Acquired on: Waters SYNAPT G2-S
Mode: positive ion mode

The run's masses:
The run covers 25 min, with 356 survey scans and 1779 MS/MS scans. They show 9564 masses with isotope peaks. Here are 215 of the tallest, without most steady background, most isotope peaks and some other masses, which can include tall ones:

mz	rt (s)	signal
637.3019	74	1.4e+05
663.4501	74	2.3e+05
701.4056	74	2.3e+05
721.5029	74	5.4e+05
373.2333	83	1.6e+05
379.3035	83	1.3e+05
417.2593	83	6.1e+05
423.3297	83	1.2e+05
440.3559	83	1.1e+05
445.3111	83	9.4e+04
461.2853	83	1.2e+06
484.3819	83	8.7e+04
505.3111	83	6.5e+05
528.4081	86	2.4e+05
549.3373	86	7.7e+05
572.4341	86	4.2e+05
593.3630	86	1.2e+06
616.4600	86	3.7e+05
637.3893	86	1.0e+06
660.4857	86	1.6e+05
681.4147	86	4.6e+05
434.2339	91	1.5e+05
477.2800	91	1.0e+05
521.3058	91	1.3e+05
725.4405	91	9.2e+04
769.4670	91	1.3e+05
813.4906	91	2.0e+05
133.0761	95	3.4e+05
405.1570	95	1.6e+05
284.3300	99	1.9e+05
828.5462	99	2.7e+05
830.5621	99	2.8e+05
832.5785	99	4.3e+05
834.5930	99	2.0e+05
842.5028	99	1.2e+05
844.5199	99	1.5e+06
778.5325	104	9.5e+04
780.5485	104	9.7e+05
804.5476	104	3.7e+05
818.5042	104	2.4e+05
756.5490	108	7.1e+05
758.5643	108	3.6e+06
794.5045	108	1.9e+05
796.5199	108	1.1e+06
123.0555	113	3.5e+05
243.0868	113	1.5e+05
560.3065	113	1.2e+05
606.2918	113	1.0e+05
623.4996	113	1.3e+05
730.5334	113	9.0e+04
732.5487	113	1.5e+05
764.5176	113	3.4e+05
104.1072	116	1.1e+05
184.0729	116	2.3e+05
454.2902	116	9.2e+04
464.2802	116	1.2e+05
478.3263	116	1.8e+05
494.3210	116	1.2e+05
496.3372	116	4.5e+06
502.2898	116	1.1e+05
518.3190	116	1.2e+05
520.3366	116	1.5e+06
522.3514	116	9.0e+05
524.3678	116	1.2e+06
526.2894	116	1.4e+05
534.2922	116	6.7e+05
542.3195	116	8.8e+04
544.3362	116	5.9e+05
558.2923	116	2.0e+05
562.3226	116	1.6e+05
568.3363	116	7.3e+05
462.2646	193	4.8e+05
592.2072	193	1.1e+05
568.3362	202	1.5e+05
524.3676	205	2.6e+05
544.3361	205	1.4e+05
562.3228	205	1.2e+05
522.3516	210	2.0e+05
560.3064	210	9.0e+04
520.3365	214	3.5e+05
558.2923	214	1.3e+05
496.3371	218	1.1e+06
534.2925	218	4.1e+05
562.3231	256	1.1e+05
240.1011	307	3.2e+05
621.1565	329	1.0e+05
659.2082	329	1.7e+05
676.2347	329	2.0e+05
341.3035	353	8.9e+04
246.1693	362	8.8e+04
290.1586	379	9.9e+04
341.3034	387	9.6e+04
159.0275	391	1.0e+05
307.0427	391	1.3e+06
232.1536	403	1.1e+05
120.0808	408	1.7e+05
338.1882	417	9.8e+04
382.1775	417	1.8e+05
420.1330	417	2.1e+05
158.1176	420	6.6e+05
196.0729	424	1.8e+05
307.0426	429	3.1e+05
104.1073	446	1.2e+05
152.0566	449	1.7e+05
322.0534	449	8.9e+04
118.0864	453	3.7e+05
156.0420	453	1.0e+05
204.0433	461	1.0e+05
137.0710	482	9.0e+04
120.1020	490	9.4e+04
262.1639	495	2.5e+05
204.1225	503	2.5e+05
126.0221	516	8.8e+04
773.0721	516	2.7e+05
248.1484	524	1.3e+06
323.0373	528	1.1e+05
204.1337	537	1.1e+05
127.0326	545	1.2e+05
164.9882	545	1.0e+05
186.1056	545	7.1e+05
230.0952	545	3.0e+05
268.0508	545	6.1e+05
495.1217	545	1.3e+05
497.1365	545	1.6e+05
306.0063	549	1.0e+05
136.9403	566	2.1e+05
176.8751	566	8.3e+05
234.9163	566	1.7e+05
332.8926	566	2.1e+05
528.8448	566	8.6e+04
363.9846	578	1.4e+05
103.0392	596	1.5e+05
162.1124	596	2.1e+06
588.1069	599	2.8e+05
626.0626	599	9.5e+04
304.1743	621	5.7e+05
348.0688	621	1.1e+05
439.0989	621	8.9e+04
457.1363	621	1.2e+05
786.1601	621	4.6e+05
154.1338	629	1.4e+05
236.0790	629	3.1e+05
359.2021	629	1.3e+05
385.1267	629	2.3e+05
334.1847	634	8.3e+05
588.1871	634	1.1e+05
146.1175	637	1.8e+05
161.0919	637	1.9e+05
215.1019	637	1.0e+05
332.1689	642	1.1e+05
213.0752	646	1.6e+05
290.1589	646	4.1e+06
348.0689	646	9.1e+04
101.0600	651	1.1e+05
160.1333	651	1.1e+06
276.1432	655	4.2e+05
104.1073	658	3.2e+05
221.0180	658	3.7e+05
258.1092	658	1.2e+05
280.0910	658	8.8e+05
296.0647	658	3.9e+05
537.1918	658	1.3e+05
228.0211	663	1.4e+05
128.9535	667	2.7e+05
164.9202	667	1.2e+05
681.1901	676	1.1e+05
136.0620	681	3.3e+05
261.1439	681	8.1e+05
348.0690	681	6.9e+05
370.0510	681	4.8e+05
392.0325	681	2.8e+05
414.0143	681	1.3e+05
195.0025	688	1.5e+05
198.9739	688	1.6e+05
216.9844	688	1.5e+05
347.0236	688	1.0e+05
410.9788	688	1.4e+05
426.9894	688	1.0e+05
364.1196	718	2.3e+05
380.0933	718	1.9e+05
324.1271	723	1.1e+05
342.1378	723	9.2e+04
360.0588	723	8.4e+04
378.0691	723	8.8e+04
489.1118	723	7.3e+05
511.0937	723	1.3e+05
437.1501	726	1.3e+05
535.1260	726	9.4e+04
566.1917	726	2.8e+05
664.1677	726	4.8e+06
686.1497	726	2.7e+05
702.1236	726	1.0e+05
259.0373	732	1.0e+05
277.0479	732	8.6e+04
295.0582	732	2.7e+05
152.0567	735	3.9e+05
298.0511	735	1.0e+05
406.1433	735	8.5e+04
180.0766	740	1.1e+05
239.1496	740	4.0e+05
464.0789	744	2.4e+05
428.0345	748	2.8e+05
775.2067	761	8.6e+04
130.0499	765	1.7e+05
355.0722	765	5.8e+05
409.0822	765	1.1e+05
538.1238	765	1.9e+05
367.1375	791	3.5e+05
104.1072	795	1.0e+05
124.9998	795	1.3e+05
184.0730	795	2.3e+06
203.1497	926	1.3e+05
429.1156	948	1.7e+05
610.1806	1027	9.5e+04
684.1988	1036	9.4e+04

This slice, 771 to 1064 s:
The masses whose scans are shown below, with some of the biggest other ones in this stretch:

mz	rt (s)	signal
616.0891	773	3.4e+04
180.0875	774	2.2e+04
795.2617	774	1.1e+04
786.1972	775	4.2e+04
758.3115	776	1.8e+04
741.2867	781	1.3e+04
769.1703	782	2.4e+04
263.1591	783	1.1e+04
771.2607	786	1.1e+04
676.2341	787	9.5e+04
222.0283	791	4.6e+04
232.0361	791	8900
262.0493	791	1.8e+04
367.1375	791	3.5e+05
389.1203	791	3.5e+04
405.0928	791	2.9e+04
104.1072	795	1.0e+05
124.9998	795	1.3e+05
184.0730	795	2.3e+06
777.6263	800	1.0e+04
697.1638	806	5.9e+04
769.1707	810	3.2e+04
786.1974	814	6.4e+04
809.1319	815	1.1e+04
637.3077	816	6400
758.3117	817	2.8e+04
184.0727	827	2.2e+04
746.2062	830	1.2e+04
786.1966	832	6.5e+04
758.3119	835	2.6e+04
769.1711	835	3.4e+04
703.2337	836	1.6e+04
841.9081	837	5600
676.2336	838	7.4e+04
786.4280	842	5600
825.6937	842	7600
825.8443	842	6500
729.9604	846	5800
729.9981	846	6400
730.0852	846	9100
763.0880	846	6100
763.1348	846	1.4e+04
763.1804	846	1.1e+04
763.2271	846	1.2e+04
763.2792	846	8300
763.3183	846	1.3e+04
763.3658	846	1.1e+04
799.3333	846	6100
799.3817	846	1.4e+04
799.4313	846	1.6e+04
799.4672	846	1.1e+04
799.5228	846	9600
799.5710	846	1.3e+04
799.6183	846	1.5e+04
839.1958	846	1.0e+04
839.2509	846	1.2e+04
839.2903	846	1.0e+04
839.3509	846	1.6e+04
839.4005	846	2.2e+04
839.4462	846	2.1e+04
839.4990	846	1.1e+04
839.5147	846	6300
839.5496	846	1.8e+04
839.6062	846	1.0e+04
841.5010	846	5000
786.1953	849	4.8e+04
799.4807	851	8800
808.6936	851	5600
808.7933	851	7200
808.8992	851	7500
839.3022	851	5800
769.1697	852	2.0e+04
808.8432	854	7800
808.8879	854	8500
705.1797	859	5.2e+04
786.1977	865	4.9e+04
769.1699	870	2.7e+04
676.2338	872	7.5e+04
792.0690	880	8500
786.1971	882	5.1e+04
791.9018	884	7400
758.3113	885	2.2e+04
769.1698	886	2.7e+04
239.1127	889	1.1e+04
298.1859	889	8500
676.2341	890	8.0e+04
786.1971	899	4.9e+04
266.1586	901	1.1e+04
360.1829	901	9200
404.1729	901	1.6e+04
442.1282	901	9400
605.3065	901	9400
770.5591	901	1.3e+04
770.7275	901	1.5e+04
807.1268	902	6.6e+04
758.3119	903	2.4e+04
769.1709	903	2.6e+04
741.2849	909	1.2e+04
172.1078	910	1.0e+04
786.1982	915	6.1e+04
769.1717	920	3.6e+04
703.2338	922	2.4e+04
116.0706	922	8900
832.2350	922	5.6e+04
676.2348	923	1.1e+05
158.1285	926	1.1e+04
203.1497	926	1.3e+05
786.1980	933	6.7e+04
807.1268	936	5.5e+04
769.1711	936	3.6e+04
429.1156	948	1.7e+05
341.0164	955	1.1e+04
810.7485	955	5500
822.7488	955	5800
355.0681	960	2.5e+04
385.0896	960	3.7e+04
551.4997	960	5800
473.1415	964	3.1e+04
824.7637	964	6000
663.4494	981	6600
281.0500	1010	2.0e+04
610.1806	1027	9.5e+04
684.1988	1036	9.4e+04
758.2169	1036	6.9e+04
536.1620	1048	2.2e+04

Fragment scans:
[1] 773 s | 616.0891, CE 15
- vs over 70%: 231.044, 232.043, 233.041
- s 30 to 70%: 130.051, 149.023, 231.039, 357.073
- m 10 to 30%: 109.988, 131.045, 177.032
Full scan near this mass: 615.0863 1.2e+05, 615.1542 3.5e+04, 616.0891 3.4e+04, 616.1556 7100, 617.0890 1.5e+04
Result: Unassigned.

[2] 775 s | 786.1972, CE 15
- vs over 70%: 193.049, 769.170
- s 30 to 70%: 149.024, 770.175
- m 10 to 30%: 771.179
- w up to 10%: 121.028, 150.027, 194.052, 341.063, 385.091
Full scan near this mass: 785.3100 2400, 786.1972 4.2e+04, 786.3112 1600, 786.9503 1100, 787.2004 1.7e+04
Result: Ion formula probably C40H36NO16+. Estimated probability 0.84.
Assigned peaks:
m/z 385.091 C20H17O8+
m/z 121.028 C7H5O2+

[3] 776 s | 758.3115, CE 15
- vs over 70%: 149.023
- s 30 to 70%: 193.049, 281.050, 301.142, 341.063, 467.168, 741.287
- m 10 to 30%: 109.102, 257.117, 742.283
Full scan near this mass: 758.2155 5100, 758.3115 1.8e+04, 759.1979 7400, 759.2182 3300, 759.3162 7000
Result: By mass alone: 109.102 C8H13+.

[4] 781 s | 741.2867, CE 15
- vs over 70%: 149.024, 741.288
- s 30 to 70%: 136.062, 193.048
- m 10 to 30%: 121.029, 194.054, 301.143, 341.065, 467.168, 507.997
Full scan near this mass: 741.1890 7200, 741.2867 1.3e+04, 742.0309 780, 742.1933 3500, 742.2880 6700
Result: By mass alone: 136.062 C5H6N5+. The spectrum may be mixed.

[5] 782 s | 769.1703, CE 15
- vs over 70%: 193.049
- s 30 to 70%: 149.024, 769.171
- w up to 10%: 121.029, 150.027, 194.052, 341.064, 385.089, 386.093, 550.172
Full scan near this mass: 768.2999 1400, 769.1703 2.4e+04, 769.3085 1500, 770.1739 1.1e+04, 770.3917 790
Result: Tentatively O=C1OCCOC(=O)c2ccc(cc2)C(=O)OCCOC(=O)c2ccc(cc2)C(=O)OCCOC(=O)c2ccc(cc2)C(=O)OCCOC(=O)c2ccc1cc2 (C40H32O16, [M+H]+). Estimated probability 0.54.
Assigned peaks:
m/z 769.171 C40H33O16+ (precursor)
m/z 121.029 C7H5O2+
Structure candidates for C40H32O16 [M+H]+, most likely first:
O=C1OCCOC(=O)c2ccc(cc2)C(=O)OCCOC(=O)c2ccc(cc2)C(=O)OCCOC(=O)c2ccc(cc2)C(=O)OCCOC(=O)c2ccc1cc2 (54%)
something else (46%)

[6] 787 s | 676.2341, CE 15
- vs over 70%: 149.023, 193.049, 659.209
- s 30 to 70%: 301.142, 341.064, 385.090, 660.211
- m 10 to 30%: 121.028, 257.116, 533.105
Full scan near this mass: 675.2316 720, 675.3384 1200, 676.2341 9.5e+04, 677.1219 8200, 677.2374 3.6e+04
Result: Not annotated.

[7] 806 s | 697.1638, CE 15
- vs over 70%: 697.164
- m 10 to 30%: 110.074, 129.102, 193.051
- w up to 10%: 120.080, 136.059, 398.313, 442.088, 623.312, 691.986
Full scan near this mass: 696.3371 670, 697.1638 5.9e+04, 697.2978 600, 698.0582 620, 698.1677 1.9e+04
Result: By mass alone: 129.102 C6H13N2O+, 120.080 C8H10N+.

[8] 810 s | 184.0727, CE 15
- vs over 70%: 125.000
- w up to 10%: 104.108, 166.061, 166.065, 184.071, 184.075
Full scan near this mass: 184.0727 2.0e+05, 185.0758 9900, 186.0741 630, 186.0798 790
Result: Composition C5H15NO4P+; not identified further. This scan alone may not settle the call. Estimated probability 0.96.
Assigned peaks:
m/z 184.075 C5H15NO4P+ (precursor)
m/z 125.000 C2H6O4P+ (C3H9N lost)

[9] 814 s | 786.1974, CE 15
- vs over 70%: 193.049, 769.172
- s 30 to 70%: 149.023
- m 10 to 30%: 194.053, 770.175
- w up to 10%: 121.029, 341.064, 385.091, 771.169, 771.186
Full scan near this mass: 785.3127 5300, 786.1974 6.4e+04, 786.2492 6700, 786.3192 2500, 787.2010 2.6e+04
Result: Tentatively O=C1OCCOC(=O)c2ccc(cc2)C(=O)OCCOC(=O)c2ccc(cc2)C(=O)OCCOC(=O)c2ccc(cc2)C(=O)OCCOC(=O)c2ccc1cc2 (C40H32O16, [M+NH4]+). Estimated probability 0.53.
Assigned peaks:
m/z 385.091 C20H17O8+
m/z 121.029 C7H5O2+
Structure candidates for C40H32O16 [M+NH4]+, most likely first:
O=C1OCCOC(=O)c2ccc(cc2)C(=O)OCCOC(=O)c2ccc(cc2)C(=O)OCCOC(=O)c2ccc(cc2)C(=O)OCCOC(=O)c2ccc1cc2 (53%)
something else (47%)

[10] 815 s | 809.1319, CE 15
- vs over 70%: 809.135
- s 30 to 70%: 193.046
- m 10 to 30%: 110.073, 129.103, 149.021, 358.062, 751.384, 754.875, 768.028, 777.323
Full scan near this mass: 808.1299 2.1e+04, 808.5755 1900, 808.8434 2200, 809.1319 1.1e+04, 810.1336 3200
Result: Unassigned. The spectrum may be mixed.

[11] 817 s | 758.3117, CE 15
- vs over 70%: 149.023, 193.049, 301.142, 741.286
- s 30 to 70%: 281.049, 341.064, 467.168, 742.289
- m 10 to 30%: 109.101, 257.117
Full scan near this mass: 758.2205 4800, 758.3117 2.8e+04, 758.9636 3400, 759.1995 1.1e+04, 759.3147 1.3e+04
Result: By mass alone: 109.101 C8H13+. The spectrum may be mixed.

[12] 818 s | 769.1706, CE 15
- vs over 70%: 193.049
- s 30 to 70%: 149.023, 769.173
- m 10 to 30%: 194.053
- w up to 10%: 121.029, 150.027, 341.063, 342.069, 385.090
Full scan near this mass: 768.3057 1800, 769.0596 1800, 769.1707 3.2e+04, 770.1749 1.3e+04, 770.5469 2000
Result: Tentatively O=C1OCCOC(=O)c2ccc(cc2)C(=O)OCCOC(=O)c2ccc(cc2)C(=O)OCCOC(=O)c2ccc(cc2)C(=O)OCCOC(=O)c2ccc1cc2 (C40H32O16, [M+H]+). Estimated probability 0.54. The spectrum may be mixed.
Assigned peaks:
m/z 769.173 C40H33O16+ (precursor)
m/z 121.029 C7H5O2+
Structure candidates for C40H32O16 [M+H]+, most likely first:
O=C1OCCOC(=O)c2ccc(cc2)C(=O)OCCOC(=O)c2ccc(cc2)C(=O)OCCOC(=O)c2ccc(cc2)C(=O)OCCOC(=O)c2ccc1cc2 (54%)
something else (46%)

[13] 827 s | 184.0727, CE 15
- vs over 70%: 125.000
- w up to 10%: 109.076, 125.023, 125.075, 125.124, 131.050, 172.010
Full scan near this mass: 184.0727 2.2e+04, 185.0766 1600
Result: Ion formula probably C5H15NO4P+. Estimated probability 0.55.
Assigned peaks:
m/z 125.000 C2H6O4P+ (C3H9N lost)

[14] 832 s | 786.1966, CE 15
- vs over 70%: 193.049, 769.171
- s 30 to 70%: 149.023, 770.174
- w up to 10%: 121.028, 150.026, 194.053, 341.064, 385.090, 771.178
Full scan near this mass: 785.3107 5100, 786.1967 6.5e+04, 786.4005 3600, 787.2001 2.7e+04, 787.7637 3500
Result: Ion formula probably C40H36NO16+. Estimated probability 0.84. The spectrum may be mixed.
Assigned peaks:
m/z 121.028 C7H5O2+

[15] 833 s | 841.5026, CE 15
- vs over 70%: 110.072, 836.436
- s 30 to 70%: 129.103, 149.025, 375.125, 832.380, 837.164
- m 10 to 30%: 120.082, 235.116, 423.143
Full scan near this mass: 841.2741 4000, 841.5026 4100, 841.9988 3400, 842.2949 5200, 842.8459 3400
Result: By mass alone: 129.103 C6H13N2O+. The spectrum may be mixed.

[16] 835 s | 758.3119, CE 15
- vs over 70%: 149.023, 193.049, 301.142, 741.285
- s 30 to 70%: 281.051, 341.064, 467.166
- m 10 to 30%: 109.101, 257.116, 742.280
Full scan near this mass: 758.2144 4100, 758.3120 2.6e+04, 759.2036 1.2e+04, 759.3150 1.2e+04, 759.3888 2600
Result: By mass alone: 109.101 C8H13+. The spectrum may be mixed.

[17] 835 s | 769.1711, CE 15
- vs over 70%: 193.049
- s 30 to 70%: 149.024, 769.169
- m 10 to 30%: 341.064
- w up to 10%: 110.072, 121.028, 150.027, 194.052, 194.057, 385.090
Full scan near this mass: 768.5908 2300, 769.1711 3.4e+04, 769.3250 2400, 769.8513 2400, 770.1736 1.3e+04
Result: Tentatively O=C1OCCOC(=O)c2ccc(cc2)C(=O)OCCOC(=O)c2ccc(cc2)C(=O)OCCOC(=O)c2ccc(cc2)C(=O)OCCOC(=O)c2ccc1cc2 (C40H32O16, [M+H]+). Estimated probability 0.54. The spectrum may be mixed.
Assigned peaks:
m/z 769.169 C40H33O16+ (precursor)
m/z 121.028 C7H5O2+
Structure candidates for C40H32O16 [M+H]+, most likely first:
O=C1OCCOC(=O)c2ccc(cc2)C(=O)OCCOC(=O)c2ccc(cc2)C(=O)OCCOC(=O)c2ccc(cc2)C(=O)OCCOC(=O)c2ccc1cc2 (54%)
something else (46%)

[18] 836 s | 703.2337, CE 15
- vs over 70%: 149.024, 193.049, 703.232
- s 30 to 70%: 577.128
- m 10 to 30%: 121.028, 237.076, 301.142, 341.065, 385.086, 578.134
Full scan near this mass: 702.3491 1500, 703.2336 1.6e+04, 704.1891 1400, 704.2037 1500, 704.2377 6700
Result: Unassigned. The spectrum may be mixed.

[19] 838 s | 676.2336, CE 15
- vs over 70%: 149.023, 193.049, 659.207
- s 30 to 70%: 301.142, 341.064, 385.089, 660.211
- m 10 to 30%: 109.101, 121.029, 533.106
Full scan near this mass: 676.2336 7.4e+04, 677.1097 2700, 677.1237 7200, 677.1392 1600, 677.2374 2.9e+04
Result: Tentative formulas, best first: C31H38N3O14+ 0.10. By mass alone: 109.101 C8H13+.

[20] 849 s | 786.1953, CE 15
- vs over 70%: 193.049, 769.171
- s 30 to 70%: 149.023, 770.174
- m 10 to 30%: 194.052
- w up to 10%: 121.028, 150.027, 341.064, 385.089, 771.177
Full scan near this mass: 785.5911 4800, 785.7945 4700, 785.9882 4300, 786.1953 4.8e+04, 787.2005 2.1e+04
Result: Ion formula probably C40H36NO16+. Estimated probability 0.84. The spectrum may be mixed.
Assigned peaks:
m/z 121.028 C7H5O2+

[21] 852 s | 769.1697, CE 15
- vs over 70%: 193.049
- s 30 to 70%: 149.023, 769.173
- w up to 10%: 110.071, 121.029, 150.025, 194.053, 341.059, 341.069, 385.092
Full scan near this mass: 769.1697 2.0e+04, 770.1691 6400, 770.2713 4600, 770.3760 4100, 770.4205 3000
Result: Tentatively O=C1OCCOC(=O)c2ccc(cc2)C(=O)OCCOC(=O)c2ccc(cc2)C(=O)OCCOC(=O)c2ccc(cc2)C(=O)OCCOC(=O)c2ccc1cc2 (C40H32O16, [M+H]+). Estimated probability 0.53. The spectrum may be mixed.
Assigned peaks:
m/z 769.173 C40H33O16+ (precursor)
m/z 385.092 C20H17O8+
m/z 121.029 C7H5O2+
Structure candidates for C40H32O16 [M+H]+, most likely first:
O=C1OCCOC(=O)c2ccc(cc2)C(=O)OCCOC(=O)c2ccc(cc2)C(=O)OCCOC(=O)c2ccc(cc2)C(=O)OCCOC(=O)c2ccc1cc2 (53%)
something else (47%)

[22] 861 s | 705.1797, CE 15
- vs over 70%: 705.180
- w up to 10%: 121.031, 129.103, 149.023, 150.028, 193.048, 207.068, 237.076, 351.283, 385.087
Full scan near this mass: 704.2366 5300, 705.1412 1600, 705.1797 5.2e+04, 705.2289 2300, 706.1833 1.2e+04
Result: No annotation.

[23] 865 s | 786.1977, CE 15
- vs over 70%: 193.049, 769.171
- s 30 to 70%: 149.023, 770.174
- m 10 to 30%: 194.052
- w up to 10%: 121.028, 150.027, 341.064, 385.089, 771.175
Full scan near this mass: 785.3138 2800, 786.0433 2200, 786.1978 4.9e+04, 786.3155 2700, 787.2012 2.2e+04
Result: Ion formula probably C40H36NO16+. Estimated probability 0.84.
Assigned peaks:
m/z 121.028 C7H5O2+

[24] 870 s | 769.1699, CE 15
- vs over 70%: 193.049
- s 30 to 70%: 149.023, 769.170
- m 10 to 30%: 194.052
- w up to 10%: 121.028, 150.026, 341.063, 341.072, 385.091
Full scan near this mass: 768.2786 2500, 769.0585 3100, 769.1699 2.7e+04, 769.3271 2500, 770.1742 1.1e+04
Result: Tentatively O=C1OCCOC(=O)c2ccc(cc2)C(=O)OCCOC(=O)c2ccc(cc2)C(=O)OCCOC(=O)c2ccc(cc2)C(=O)OCCOC(=O)c2ccc1cc2 (C40H32O16, [M+H]+). Estimated probability 0.54. The spectrum may be mixed.
Assigned peaks:
m/z 769.170 C40H33O16+ (precursor)
m/z 385.091 C20H17O8+
m/z 121.028 C7H5O2+
Structure candidates for C40H32O16 [M+H]+, most likely first:
O=C1OCCOC(=O)c2ccc(cc2)C(=O)OCCOC(=O)c2ccc(cc2)C(=O)OCCOC(=O)c2ccc(cc2)C(=O)OCCOC(=O)c2ccc1cc2 (54%)
something else (46%)

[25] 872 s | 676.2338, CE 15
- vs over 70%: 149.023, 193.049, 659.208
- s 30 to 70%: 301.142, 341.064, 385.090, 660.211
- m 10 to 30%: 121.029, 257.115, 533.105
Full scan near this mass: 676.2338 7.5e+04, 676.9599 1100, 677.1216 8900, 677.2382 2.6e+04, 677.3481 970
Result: Tentative formulas, best first: C34H39NNaO12+ 0.09.

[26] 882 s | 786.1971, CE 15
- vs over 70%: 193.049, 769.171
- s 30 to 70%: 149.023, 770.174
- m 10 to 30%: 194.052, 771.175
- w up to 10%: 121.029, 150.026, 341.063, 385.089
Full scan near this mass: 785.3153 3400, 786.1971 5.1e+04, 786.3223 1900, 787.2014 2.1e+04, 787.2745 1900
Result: Ion formula probably C40H36NO16+. Estimated probability 0.84.

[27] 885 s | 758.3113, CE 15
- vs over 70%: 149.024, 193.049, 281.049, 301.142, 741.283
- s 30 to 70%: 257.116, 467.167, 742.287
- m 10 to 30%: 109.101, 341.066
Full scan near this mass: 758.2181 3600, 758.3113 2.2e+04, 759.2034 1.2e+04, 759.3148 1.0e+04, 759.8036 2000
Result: By mass alone: 109.101 C8H13+. The spectrum may be mixed.

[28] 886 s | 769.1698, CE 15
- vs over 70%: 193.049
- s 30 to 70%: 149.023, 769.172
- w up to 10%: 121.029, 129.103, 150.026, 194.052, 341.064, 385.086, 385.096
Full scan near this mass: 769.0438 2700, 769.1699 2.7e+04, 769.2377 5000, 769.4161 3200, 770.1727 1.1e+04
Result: Tentatively O=C1OCCOC(=O)c2ccc(cc2)C(=O)OCCOC(=O)c2ccc(cc2)C(=O)OCCOC(=O)c2ccc(cc2)C(=O)OCCOC(=O)c2ccc1cc2 (C40H32O16, [M+H]+). Estimated probability 0.53. The spectrum may be mixed.
Assigned peaks:
m/z 769.172 C40H33O16+ (precursor)
m/z 121.029 C7H5O2+
Structure candidates for C40H32O16 [M+H]+, most likely first:
O=C1OCCOC(=O)c2ccc(cc2)C(=O)OCCOC(=O)c2ccc(cc2)C(=O)OCCOC(=O)c2ccc(cc2)C(=O)OCCOC(=O)c2ccc1cc2 (53%)
something else (47%)

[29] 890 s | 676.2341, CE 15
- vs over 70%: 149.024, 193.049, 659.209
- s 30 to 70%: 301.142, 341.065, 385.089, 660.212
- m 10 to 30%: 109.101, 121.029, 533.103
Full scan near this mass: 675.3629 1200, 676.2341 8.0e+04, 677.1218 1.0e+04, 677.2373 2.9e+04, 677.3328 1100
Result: By mass alone: 109.101 C8H13+.

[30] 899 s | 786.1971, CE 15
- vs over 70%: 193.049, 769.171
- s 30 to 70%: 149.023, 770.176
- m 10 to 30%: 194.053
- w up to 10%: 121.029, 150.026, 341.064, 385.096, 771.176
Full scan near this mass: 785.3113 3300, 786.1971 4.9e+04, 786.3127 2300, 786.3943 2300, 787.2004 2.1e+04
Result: Tentatively O=C1OCCOC(=O)c2ccc(cc2)C(=O)OCCOC(=O)c2ccc(cc2)C(=O)OCCOC(=O)c2ccc(cc2)C(=O)OCCOC(=O)c2ccc1cc2 (C40H32O16, [M+NH4]+). Estimated probability 0.53.
Assigned peaks:
m/z 121.029 C7H5O2+
Structure candidates for C40H32O16 [M+NH4]+, most likely first:
O=C1OCCOC(=O)c2ccc(cc2)C(=O)OCCOC(=O)c2ccc(cc2)C(=O)OCCOC(=O)c2ccc(cc2)C(=O)OCCOC(=O)c2ccc1cc2 (53%)
something else (47%)

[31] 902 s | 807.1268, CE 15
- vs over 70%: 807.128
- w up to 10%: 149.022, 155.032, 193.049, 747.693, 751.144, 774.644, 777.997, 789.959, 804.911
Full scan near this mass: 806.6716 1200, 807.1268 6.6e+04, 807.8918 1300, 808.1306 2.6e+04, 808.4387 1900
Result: Ion formula probably C40H32KO16+. This ion alone may not settle the call.

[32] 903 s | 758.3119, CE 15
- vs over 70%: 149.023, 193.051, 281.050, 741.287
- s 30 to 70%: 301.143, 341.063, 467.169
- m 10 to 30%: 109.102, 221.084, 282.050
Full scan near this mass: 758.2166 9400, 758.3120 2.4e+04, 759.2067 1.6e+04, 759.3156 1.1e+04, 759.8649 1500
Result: By mass alone: 109.102 C8H13+. The spectrum may be mixed.

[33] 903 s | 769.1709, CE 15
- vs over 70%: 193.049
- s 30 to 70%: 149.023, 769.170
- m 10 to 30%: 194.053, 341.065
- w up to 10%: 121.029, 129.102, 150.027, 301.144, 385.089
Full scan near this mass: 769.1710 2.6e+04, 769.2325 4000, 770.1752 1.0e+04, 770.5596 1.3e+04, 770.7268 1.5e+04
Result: Tentatively O=C1OCCOC(=O)c2ccc(cc2)C(=O)OCCOC(=O)c2ccc(cc2)C(=O)OCCOC(=O)c2ccc(cc2)C(=O)OCCOC(=O)c2ccc1cc2 (C40H32O16, [M+H]+). Estimated probability 0.52. The spectrum may be mixed.
Assigned peaks:
m/z 769.170 C40H33O16+ (precursor)
m/z 341.065 C18H13O7+
m/z 121.029 C7H5O2+
Structure candidates for C40H32O16 [M+H]+, most likely first:
O=C1OCCOC(=O)c2ccc(cc2)C(=O)OCCOC(=O)c2ccc(cc2)C(=O)OCCOC(=O)c2ccc(cc2)C(=O)OCCOC(=O)c2ccc1cc2 (52%)
something else (48%)

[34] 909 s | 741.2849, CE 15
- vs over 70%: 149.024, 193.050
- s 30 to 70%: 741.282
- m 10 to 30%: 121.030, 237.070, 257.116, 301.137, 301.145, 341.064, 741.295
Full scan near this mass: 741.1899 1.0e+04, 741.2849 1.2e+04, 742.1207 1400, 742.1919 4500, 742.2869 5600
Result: Unassigned. The spectrum may be mixed.

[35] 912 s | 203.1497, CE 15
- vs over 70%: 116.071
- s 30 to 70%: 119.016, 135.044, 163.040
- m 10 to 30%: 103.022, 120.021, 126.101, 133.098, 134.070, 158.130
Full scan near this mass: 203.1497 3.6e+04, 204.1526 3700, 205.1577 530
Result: Ion formula probably C8H19N4O2+. This spectrum alone may not be enough to confirm it. Much of the strong signal is not assigned to this ion.

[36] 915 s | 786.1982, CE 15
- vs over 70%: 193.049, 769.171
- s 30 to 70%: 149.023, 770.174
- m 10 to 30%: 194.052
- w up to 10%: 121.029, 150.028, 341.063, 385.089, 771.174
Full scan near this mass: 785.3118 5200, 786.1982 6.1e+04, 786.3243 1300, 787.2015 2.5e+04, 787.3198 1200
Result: Ion formula probably C40H36NO16+. Estimated probability 0.84.
Assigned peaks:
m/z 770.174 C39H32NO16+ (CH4 lost)
m/z 121.029 C7H5O2+

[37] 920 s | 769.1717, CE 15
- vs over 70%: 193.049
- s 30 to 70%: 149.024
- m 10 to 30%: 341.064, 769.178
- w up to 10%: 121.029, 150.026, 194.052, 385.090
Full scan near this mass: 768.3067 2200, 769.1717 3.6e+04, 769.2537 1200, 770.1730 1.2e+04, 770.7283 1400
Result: Tentatively O=C1OCCOC(=O)c2ccc(cc2)C(=O)OCCOC(=O)c2ccc(cc2)C(=O)OCCOC(=O)c2ccc(cc2)C(=O)OCCOC(=O)c2ccc1cc2 (C40H32O16, [M+H]+). Estimated probability 0.54.
Assigned peaks:
m/z 769.178 C40H33O16+ (precursor)
m/z 121.029 C7H5O2+
Structure candidates for C40H32O16 [M+H]+, most likely first:
O=C1OCCOC(=O)c2ccc(cc2)C(=O)OCCOC(=O)c2ccc(cc2)C(=O)OCCOC(=O)c2ccc(cc2)C(=O)OCCOC(=O)c2ccc1cc2 (54%)
something else (46%)

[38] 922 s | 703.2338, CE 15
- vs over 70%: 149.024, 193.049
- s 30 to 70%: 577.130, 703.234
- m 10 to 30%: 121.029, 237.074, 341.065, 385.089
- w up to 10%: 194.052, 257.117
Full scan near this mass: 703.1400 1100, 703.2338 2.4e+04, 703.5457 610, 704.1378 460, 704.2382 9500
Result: Not annotated.

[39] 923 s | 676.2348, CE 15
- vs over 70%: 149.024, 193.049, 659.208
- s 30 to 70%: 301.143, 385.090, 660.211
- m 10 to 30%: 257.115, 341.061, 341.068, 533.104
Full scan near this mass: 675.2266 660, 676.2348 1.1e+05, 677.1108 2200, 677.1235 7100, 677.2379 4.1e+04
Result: Tentative formulas, best first: C29H43NO15P+ 0.24.

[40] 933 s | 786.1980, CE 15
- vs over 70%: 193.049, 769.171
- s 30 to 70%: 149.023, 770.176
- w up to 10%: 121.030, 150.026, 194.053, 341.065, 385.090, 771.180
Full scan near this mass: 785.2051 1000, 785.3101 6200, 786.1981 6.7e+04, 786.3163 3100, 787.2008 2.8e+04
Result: Tentatively O=C1OCCOC(=O)c2ccc(cc2)C(=O)OCCOC(=O)c2ccc(cc2)C(=O)OCCOC(=O)c2ccc(cc2)C(=O)OCCOC(=O)c2ccc1cc2 (C40H32O16, [M+NH4]+). Estimated probability 0.53.
Assigned peaks:
m/z 341.065 C18H13O7+
Structure candidates for C40H32O16 [M+NH4]+, most likely first:
O=C1OCCOC(=O)c2ccc(cc2)C(=O)OCCOC(=O)c2ccc(cc2)C(=O)OCCOC(=O)c2ccc(cc2)C(=O)OCCOC(=O)c2ccc1cc2 (53%)
something else (47%)

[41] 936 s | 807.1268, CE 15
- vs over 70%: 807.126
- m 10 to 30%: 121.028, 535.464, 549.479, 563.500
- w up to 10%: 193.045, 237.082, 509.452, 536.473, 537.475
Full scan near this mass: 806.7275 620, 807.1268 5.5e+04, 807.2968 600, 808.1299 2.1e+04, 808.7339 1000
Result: Not annotated.

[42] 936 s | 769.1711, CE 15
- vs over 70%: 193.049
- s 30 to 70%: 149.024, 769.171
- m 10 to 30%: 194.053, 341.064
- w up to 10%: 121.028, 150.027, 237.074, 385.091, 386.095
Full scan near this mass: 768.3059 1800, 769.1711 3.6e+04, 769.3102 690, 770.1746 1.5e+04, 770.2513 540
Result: Tentatively O=C1OCCOC(=O)c2ccc(cc2)C(=O)OCCOC(=O)c2ccc(cc2)C(=O)OCCOC(=O)c2ccc(cc2)C(=O)OCCOC(=O)c2ccc1cc2 (C40H32O16, [M+H]+). Estimated probability 0.54.
Assigned peaks:
m/z 769.171 C40H33O16+ (precursor)
m/z 385.091 C20H17O8+
m/z 341.064 C18H13O7+
m/z 121.028 C7H5O2+
Structure candidates for C40H32O16 [M+H]+, most likely first:
O=C1OCCOC(=O)c2ccc(cc2)C(=O)OCCOC(=O)c2ccc(cc2)C(=O)OCCOC(=O)c2ccc(cc2)C(=O)OCCOC(=O)c2ccc1cc2 (54%)
something else (46%)

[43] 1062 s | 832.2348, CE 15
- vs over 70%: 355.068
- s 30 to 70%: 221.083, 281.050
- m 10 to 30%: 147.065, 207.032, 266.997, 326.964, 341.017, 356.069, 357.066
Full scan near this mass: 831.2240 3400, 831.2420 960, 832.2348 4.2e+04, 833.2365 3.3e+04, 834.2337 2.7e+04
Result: By mass alone: 147.065 C6H11O4+.

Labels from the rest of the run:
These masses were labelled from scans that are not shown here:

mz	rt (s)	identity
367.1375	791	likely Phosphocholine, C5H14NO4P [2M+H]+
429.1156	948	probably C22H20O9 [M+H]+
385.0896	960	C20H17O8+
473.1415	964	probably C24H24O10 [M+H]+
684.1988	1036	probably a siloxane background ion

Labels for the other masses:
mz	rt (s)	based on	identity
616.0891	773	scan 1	unassigned
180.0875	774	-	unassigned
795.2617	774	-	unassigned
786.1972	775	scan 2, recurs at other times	tentatively C40H36NO16+ (perhaps background, or a peak's tail)
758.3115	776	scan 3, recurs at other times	unassigned (perhaps background, or a peak's tail)
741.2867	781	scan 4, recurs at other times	unassigned (perhaps background, or a peak's tail)
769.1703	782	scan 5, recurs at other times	tentatively O=C1OCCOC(=O)c2ccc(cc2)C(=O)OCCOC(=O)c2ccc(cc2)C(=O)OCCOC(=O)c2ccc(cc2)C(=O)OCCOC(=O)c2ccc1cc2, C40H32O16 [M+H]+, usually a lab contaminant (perhaps background, or a peak's tail)
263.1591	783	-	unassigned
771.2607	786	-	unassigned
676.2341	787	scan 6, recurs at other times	unassigned (perhaps background, or a peak's tail)
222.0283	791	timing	probably [M+K]+ of the molecule that gives 367.1375 (likely Phosphocholine)
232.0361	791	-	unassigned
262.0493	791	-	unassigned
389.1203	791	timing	probably [2M+Na]+ of the molecule that gives 367.1375 (likely Phosphocholine)
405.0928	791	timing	probably [2M+K]+ of the molecule that gives 367.1375 (likely Phosphocholine)
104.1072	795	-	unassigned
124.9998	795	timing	probably an in-source fragment of the molecule that gives 184.0730 (C5H14NO4P)
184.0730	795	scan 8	probably C5H15NO4P+, which with 124.9998 fits [M+H]+ of C5H14NO4P
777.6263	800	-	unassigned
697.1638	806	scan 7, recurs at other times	unassigned (perhaps background, or a peak's tail)
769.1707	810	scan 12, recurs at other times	tentatively O=C1OCCOC(=O)c2ccc(cc2)C(=O)OCCOC(=O)c2ccc(cc2)C(=O)OCCOC(=O)c2ccc(cc2)C(=O)OCCOC(=O)c2ccc1cc2, C40H32O16 [M+H]+ (the spectrum may be mixed), usually a lab contaminant (perhaps background, or a peak's tail)
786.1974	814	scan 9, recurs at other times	tentatively O=C1OCCOC(=O)c2ccc(cc2)C(=O)OCCOC(=O)c2ccc(cc2)C(=O)OCCOC(=O)c2ccc(cc2)C(=O)OCCOC(=O)c2ccc1cc2, C40H32O16 [M+NH4]+, usually a lab contaminant (perhaps background, or a peak's tail)
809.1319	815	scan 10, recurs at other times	unassigned (perhaps background, or a peak's tail)
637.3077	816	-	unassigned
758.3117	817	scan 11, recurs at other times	unassigned (perhaps background, or a peak's tail)
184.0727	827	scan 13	tentatively C5H15NO4P+
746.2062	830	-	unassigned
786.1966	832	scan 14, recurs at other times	tentatively C40H36NO16+ (the spectrum may be mixed) (perhaps background, or a peak's tail)
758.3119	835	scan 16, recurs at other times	unassigned (perhaps background, or a peak's tail)
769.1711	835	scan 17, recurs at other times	tentatively O=C1OCCOC(=O)c2ccc(cc2)C(=O)OCCOC(=O)c2ccc(cc2)C(=O)OCCOC(=O)c2ccc(cc2)C(=O)OCCOC(=O)c2ccc1cc2, C40H32O16 [M+H]+ (the spectrum may be mixed), usually a lab contaminant (perhaps background, or a peak's tail)
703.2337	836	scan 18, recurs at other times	unassigned (perhaps background, or a peak's tail)
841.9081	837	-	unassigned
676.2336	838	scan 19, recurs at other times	unassigned (perhaps background, or a peak's tail)
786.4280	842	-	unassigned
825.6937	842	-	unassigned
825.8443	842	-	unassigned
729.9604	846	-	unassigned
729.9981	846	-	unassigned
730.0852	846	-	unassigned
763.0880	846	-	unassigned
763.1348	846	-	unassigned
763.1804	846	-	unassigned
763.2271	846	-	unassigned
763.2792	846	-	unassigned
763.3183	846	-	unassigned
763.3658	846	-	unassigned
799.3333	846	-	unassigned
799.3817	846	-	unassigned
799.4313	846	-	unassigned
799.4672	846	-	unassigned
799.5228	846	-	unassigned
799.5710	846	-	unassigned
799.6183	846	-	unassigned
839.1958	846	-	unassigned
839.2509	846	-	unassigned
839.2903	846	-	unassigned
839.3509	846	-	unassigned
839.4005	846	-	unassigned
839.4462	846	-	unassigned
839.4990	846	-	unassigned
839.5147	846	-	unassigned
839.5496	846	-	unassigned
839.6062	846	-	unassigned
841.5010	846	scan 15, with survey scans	probably an isotope peak of 839.4990
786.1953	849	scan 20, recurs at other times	tentatively C40H36NO16+ (the spectrum may be mixed) (perhaps background, or a peak's tail)
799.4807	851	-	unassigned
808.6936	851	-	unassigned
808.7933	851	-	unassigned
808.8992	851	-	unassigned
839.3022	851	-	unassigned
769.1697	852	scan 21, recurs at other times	tentatively O=C1OCCOC(=O)c2ccc(cc2)C(=O)OCCOC(=O)c2ccc(cc2)C(=O)OCCOC(=O)c2ccc(cc2)C(=O)OCCOC(=O)c2ccc1cc2, C40H32O16 [M+H]+ (the spectrum may be mixed), usually a lab contaminant (perhaps background, or a peak's tail)
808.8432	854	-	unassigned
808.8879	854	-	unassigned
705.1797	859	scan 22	unassigned
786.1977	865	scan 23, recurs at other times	tentatively C40H36NO16+ (perhaps background, or a peak's tail)
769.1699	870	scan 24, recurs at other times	tentatively O=C1OCCOC(=O)c2ccc(cc2)C(=O)OCCOC(=O)c2ccc(cc2)C(=O)OCCOC(=O)c2ccc(cc2)C(=O)OCCOC(=O)c2ccc1cc2, C40H32O16 [M+H]+ (the spectrum may be mixed), usually a lab contaminant (perhaps background, or a peak's tail)
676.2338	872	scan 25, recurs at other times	unassigned (perhaps background, or a peak's tail)
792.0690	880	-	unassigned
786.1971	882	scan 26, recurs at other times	tentatively C40H36NO16+ (perhaps background, or a peak's tail)
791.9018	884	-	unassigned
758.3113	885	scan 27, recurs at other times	unassigned (perhaps background, or a peak's tail)
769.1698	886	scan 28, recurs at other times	tentatively O=C1OCCOC(=O)c2ccc(cc2)C(=O)OCCOC(=O)c2ccc(cc2)C(=O)OCCOC(=O)c2ccc(cc2)C(=O)OCCOC(=O)c2ccc1cc2, C40H32O16 [M+H]+ (the spectrum may be mixed), usually a lab contaminant (perhaps background, or a peak's tail)
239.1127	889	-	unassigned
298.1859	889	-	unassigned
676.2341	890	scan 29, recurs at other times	unassigned (perhaps background, or a peak's tail)
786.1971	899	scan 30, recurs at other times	tentatively O=C1OCCOC(=O)c2ccc(cc2)C(=O)OCCOC(=O)c2ccc(cc2)C(=O)OCCOC(=O)c2ccc(cc2)C(=O)OCCOC(=O)c2ccc1cc2, C40H32O16 [M+NH4]+, usually a lab contaminant (perhaps background, or a peak's tail)
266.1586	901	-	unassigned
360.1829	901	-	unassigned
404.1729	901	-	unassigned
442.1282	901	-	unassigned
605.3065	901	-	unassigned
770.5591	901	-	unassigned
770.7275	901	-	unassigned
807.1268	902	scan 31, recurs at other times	tentatively C40H32KO16+ (perhaps background, or a peak's tail)
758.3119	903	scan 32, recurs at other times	unassigned (perhaps background, or a peak's tail)
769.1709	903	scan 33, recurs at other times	tentatively O=C1OCCOC(=O)c2ccc(cc2)C(=O)OCCOC(=O)c2ccc(cc2)C(=O)OCCOC(=O)c2ccc(cc2)C(=O)OCCOC(=O)c2ccc1cc2, C40H32O16 [M+H]+ (the spectrum may be mixed), usually a lab contaminant (perhaps background, or a peak's tail)
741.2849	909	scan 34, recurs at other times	unassigned (perhaps background, or a peak's tail)
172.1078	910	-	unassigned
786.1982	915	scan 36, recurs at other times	tentatively C40H36NO16+ (perhaps background, or a peak's tail)
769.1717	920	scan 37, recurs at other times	tentatively O=C1OCCOC(=O)c2ccc(cc2)C(=O)OCCOC(=O)c2ccc(cc2)C(=O)OCCOC(=O)c2ccc(cc2)C(=O)OCCOC(=O)c2ccc1cc2, C40H32O16 [M+H]+, usually a lab contaminant (perhaps background, or a peak's tail)
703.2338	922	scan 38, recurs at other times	unassigned (perhaps background, or a peak's tail)
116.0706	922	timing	probably an in-source fragment of the molecule that gives 203.1497 (tentatively C8H19N4O2+)
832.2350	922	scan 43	unassigned
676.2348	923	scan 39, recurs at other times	unassigned (perhaps background, or a peak's tail)
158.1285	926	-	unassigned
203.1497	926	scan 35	tentatively C8H19N4O2+ (the spectrum may be mixed)
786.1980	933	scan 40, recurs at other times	tentatively O=C1OCCOC(=O)c2ccc(cc2)C(=O)OCCOC(=O)c2ccc(cc2)C(=O)OCCOC(=O)c2ccc(cc2)C(=O)OCCOC(=O)c2ccc1cc2, C40H32O16 [M+NH4]+, usually a lab contaminant (perhaps background, or a peak's tail)
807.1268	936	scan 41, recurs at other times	unassigned (perhaps background, or a peak's tail)
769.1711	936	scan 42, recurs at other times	tentatively O=C1OCCOC(=O)c2ccc(cc2)C(=O)OCCOC(=O)c2ccc(cc2)C(=O)OCCOC(=O)c2ccc(cc2)C(=O)OCCOC(=O)c2ccc1cc2, C40H32O16 [M+H]+, usually a lab contaminant (perhaps background, or a peak's tail)
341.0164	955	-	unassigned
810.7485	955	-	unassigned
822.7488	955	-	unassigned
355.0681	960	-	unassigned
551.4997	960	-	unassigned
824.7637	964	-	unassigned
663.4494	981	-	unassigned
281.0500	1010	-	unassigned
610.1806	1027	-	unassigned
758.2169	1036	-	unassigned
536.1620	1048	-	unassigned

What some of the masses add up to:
- At 791 s, 4 masses probably come from one molecule, likely Phosphocholine (C5H14NO4P): 367.1375 [2M+H]+, 222.0283 [M+K]+, 389.1203 [2M+Na]+ and 405.0928 [2M+K]+.
- At 795 s, 2 masses probably come from one molecule, C5H14NO4P: 184.0730 [M+H]+ and 124.9998 fragment.